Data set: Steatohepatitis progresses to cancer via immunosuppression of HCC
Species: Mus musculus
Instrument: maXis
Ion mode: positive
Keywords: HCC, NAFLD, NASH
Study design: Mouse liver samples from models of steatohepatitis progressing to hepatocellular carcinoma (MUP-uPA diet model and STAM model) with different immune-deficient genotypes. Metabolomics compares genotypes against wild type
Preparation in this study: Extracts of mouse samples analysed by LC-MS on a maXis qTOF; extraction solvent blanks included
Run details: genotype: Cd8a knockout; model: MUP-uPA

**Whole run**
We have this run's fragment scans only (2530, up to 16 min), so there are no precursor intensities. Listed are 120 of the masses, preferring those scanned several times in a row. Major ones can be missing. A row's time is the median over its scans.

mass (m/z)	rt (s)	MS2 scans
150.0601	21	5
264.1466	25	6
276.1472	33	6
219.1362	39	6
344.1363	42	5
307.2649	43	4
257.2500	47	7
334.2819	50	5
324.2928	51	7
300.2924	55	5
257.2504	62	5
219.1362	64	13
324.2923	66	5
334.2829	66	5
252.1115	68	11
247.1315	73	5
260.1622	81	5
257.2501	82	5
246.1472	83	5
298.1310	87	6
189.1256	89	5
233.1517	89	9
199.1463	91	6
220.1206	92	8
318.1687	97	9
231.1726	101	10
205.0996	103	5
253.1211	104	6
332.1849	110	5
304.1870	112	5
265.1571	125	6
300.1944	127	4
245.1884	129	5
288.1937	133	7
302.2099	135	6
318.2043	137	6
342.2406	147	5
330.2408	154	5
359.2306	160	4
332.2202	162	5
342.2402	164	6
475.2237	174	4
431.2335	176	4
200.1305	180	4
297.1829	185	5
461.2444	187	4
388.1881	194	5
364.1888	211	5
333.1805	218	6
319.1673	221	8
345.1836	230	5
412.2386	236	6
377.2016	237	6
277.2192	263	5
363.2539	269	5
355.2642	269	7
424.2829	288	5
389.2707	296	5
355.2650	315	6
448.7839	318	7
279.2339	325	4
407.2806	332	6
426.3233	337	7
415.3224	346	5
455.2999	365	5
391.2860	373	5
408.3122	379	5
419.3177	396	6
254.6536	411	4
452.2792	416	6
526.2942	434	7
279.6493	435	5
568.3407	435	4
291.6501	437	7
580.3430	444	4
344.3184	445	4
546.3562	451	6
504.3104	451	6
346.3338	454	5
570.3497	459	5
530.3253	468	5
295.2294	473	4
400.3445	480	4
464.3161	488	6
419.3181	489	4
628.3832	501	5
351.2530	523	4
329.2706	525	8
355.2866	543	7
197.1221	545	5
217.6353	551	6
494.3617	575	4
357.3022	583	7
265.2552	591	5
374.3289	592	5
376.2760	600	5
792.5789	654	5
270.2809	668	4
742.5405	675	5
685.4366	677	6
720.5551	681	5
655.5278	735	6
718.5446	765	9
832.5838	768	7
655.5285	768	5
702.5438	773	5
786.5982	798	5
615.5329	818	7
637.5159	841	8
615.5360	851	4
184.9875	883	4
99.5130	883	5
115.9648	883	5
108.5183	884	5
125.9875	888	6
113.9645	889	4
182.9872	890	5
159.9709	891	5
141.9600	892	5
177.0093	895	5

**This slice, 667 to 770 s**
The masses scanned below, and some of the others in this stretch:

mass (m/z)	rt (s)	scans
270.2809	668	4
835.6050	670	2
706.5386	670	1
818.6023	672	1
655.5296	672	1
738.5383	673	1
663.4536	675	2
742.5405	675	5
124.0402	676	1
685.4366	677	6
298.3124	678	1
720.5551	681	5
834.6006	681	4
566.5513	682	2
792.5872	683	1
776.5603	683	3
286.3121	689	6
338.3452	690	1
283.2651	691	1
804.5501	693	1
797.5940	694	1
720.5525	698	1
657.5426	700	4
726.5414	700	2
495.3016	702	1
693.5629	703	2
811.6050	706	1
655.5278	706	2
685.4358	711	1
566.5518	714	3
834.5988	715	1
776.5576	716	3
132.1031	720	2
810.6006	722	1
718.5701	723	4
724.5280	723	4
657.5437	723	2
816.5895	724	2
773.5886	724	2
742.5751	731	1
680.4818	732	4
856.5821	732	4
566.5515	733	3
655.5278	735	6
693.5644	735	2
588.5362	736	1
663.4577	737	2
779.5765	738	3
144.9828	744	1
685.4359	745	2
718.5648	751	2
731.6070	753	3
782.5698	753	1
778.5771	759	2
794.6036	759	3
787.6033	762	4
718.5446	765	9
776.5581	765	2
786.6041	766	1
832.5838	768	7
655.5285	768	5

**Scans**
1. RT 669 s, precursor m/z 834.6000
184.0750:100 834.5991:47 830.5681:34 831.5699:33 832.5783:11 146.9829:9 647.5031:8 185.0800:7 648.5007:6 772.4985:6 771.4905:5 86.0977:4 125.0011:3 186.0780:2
Likely the lipid PC 40:6 (C48H84NO8P, [M+H]+).
Peak assignments: 647.5031 C36H72O7P+; 648.5007 C35H71NO7P+; 834.5991 C48H85NO8P+ (precursor)

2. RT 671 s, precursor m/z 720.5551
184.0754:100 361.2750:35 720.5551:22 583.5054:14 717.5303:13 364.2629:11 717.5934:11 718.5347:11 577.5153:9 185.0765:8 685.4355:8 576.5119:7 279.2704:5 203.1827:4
phosphatidylcholine; PC 31:0; C39H78NO8P; [M+H]+.
Peak assignments: 203.1827 C15H23+; 279.2704 C19H35O+; 361.2750 C23H37O3+; 576.5119 C33H71NO4P+; 720.5551 C39H79NO8P+ (precursor)

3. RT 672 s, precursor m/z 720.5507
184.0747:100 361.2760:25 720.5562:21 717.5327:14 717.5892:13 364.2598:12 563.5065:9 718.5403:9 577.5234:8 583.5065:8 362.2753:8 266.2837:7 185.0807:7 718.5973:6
Likely the lipid PC 31:0 (C39H78NO8P, [M+H]+).
Peak assignments: 266.2837 C18H36N+; 361.2760 C23H37O3+; 364.2598 C18H39NO4P+; 563.5065 C36H67O4+; 577.5234 C37H69O4+; 720.5562 C39H79NO8P+ (precursor)

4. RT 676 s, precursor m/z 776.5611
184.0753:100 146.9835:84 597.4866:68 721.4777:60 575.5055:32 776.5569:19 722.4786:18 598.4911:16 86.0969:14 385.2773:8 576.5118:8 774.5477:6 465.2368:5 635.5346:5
Ion formula probably C45H79NO7P+.
Peak assignments: 86.0969 C5H12N+; 146.9835 C4H4O4P+; 575.5055 C37H67O4+; 776.5569 C45H79NO7P+ (precursor)

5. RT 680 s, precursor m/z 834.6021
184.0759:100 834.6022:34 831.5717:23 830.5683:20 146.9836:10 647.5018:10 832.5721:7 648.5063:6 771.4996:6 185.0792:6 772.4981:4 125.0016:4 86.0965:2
Likely the lipid PC 40:6 (C48H84NO8P, [M+H]+).
Peak assignments: 146.9836 C4H4O4P+; 647.5018 C36H72O7P+; 648.5063 C35H71NO7P+; 834.6022 C48H85NO8P+ (precursor)

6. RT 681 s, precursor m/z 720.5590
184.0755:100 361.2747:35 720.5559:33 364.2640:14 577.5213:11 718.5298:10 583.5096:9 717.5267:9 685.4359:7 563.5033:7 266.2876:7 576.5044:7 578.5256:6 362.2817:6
Level 3: PC 31:0 | C39H78NO8P | [M+H]+.
Peak assignments: 266.2876 C18H36N+; 361.2747 C23H37O3+; 362.2817 C19H41NO3P+; 576.5044 C36H66NO4+; 577.5213 C37H69O4+; 578.5256 C33H73NO4P+; 720.5559 C39H79NO8P+ (precursor)

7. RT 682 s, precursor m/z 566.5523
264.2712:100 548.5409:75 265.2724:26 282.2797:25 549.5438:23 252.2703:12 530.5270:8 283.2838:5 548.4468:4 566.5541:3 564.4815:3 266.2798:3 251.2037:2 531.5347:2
The fragments point to ceramide: Cer 18:1;O2/18:0, C36H71NO3, [M+H]+.
Peak assignments: 252.2703 C17H34N+; 264.2712 C18H34N+; 282.2797 C18H36NO+; 530.5270 C36H68NO+; 548.5409 C36H70NO2+; 566.5541 C36H72NO3+ (precursor)

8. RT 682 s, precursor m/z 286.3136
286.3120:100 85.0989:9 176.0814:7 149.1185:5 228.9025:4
Ion formula probably C18H40NO+. A better scan would help confirm this.

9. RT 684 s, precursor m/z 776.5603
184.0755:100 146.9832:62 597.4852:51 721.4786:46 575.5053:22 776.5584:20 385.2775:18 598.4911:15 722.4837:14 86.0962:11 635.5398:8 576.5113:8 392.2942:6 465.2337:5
Ion formula probably C45H79NO7P+.
Peak assignments: 86.0962 C5H12N+; 146.9832 C4H4O4P+; 575.5053 C37H67O4+; 776.5584 C45H79NO7P+ (precursor)

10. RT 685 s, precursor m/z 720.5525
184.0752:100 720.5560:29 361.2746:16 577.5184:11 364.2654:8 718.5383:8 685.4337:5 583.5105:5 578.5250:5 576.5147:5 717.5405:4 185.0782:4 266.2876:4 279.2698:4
Lipid: PC 31:0 (C39H78NO8P, [M+H]+).
Peak assignments: 266.2876 C18H36N+; 361.2746 C23H37O3+; 576.5147 C33H71NO4P+; 578.5250 C33H73NO4P+; 720.5560 C39H79NO8P+ (precursor)

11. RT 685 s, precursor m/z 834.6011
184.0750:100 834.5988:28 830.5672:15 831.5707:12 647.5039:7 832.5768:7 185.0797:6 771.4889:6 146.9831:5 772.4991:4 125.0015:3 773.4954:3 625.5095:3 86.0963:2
Lipid PC 40:6 (C48H84NO8P, [M+H]+); chains and positions are not fixed.
Peak assignments: 146.9831 C4H4O4P+; 647.5039 C36H72O7P+; 834.5988 C48H85NO8P+ (precursor)

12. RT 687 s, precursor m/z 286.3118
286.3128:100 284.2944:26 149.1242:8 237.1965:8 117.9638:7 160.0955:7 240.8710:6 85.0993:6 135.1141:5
Ion formula probably C18H40NO+.

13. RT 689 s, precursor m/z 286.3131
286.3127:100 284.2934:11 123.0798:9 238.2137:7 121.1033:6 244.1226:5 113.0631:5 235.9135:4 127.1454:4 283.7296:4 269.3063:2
The ion is C18H40NO+. A better scan would help confirm this.

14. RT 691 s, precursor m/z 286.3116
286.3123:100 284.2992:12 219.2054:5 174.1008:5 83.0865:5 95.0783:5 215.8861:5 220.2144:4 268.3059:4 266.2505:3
Ion formula probably C18H40NO+.

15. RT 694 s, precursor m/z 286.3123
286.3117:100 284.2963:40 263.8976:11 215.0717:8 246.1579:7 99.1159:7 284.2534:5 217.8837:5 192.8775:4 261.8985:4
The ion is C18H40NO+. A better scan would help confirm this.

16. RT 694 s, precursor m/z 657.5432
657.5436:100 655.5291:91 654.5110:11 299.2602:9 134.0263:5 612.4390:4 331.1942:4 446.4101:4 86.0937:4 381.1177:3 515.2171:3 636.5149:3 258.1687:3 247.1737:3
Ion formula probably C40H74NaO5+. A better scan would help confirm this.

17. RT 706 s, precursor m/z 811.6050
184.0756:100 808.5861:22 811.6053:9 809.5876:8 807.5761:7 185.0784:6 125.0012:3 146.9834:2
Likely the lipid PC 38:4 (C46H84NO8P, [M+H]+). The selected precursor is its M+1 isotope peak.

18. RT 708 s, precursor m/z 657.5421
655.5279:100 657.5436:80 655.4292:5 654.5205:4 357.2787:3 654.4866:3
Ion formula probably C40H74NaO5+. A better scan would help confirm this.

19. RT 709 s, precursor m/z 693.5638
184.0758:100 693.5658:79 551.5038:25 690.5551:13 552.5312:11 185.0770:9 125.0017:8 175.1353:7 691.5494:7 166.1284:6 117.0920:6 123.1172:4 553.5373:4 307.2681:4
C37H78N2O7P+; most likely C37H77N2O7P as [M+H]+. No structure assigned. A better scan would help confirm this.
Peak assignments: 117.0920 C6H13O2+; 125.0017 C2H6O4P+; 693.5658 C37H78N2O7P+ (precursor)

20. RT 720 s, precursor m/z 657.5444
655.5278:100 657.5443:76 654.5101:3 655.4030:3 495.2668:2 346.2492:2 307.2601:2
The ion is C40H74NaO5+.

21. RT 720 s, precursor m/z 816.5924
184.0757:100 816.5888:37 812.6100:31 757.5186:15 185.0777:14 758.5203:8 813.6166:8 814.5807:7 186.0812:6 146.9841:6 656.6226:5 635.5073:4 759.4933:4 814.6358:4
Ion formula probably C46H84NNaO7P+. Class: Glycerophospholipids.
Peak assignments: 757.5186 C43H75NaO7P+; 758.5203 C42H74NNaO7P+; 816.5888 C46H84NNaO7P+ (precursor)

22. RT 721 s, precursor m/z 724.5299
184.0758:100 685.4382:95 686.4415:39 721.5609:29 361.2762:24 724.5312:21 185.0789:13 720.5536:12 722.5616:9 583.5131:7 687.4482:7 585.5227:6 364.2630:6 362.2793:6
Ion formula probably C41H75NO7P+. A better scan would help confirm this. Much of the strong signal is not assigned to this ion.

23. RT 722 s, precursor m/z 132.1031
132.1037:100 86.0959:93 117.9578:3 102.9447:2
C6H14NO2+; most likely C6H13NO2 as [M+H]+. No structure assigned. Class: Carboxylic acids and derivatives.
Peak assignments: 86.0959 C5H12N+; 132.1037 C6H14NO2+ (precursor)

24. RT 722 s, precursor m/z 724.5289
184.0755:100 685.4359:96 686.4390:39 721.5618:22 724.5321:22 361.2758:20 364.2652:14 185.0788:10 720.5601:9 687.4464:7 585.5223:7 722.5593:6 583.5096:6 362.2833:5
Ion formula probably C41H75NO7P+. A better scan would help confirm this.

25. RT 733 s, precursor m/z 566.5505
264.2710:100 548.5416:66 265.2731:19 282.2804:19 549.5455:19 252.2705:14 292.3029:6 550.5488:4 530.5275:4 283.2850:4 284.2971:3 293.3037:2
Fragments are those of a ceramide. Mass fits Cer 18:1;O2/18:0, C36H71NO3, as [M+H]+.
Peak assignments: 252.2705 C17H34N+; 264.2710 C18H34N+; 282.2804 C18H36NO+; 292.3029 C20H38N+; 548.5416 C36H70NO2+

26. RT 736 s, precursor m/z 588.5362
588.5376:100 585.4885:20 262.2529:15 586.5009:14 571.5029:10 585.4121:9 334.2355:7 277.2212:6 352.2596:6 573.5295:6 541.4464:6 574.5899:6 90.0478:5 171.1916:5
Comes out with scan 25, and the two masses fit one molecule, C36H71NO3, as [M+H]+ there and [M+Na]+ here. That would make the ion C36H71NNaO3+.

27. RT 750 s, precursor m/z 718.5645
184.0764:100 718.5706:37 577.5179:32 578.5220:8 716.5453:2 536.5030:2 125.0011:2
Candidate ion formulas, none certain: C43H76NO7+, score 0.57. Top candidate: [M+H]+ of C43H75NO7. Under C43H76NO7+: fragment formulas: 577.5179 C37H69O4+, 184.0764 C12H10NO+.

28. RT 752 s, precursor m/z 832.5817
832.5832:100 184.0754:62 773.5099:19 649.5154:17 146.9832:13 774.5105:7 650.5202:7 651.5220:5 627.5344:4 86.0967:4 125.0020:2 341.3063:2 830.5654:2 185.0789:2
Ion formula probably C46H84NNaO8P+. Class: Glycerophospholipids.
Peak assignments: 86.0967 C5H12N+; 773.5099 C43H75NaO8P+; 832.5832 C46H84NNaO8P+ (precursor)

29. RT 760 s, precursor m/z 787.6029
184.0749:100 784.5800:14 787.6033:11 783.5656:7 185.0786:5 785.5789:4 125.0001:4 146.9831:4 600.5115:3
Ion formula probably C44H85NO8P+. The selected precursor is its M+1 isotope peak.

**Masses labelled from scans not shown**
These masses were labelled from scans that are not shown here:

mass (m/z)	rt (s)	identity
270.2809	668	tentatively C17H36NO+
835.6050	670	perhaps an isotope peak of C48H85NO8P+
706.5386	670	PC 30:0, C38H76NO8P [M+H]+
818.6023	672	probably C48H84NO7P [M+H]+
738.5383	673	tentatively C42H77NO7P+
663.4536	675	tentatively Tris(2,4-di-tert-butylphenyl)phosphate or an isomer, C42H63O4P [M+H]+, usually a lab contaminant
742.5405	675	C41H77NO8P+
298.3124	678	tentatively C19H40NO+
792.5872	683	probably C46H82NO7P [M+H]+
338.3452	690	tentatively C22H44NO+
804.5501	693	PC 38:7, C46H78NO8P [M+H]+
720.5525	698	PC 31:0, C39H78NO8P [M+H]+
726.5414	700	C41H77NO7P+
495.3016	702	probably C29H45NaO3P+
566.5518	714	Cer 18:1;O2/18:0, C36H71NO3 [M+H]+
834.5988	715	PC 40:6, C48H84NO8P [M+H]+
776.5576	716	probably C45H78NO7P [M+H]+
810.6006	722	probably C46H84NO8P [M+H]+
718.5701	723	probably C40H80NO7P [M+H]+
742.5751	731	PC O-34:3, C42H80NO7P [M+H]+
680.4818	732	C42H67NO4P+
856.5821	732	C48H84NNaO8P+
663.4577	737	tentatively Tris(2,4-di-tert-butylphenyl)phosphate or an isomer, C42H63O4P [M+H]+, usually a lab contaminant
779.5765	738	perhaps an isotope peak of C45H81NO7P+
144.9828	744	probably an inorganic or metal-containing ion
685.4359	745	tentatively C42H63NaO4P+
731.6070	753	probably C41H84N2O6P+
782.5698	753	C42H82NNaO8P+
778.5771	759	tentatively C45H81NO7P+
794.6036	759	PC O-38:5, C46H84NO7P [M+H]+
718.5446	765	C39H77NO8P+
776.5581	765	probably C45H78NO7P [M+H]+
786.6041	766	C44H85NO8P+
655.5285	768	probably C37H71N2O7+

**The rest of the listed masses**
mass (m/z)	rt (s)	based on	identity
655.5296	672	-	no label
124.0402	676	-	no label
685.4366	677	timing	probably [M+Na]+ of the molecule that gives 663.4536 (tentatively Tris(2,4-di-tert-butylphenyl)phosphate or an isomer), usually a lab contaminant
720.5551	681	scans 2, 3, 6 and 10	PC 31:0, C39H78NO8P [M+H]+
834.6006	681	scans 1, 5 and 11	likely PC 40:6, C48H84NO8P [M+H]+
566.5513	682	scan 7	Cer 18:1;O2/18:0, C36H71NO3 [M+H]+
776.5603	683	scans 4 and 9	tentatively C45H79NO7P+
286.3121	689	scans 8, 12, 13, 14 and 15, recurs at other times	tentatively C18H40NO+ (perhaps background, or a peak's tail)
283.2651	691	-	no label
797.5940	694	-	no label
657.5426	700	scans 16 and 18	tentatively C40H74NaO5+
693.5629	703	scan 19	probably C37H77N2O7P [M+H]+
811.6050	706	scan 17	perhaps an isotope peak of C46H85NO8P+
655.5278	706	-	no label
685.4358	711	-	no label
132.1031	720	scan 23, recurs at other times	probably C6H13NO2 [M+H]+ (perhaps background, or a peak's tail)
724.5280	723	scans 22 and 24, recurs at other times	tentatively C41H75NO7P+ (the spectrum may be mixed) (perhaps background, or a peak's tail)
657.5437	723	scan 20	probably C40H74NaO5+
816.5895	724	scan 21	tentatively C46H84NNaO7P+
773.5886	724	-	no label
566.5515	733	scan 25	Cer 18:1;O2/18:0, C36H71NO3 [M+H]+
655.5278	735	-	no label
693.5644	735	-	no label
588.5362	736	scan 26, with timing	probably [M+Na]+ of the molecule that gives 566.5515 (Cer 18:1;O2/18:0)
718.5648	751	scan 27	no label
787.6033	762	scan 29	perhaps an isotope peak of C44H85NO8P+
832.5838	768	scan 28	tentatively C46H84NNaO8P+

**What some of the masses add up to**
- At 675 s, 2 masses probably come from one molecule, tentatively Tris(2,4-di-tert-butylphenyl)phosphate or an isomer (C42H63O4P), usually a lab contaminant: 663.4536 [M+H]+ and 685.4366 [M+Na]+.
- At 733 s, 2 masses probably come from one molecule, Cer 18:1;O2/18:0 (C36H71NO3): 566.5515 [M+H]+ and 588.5362 [M+Na]+.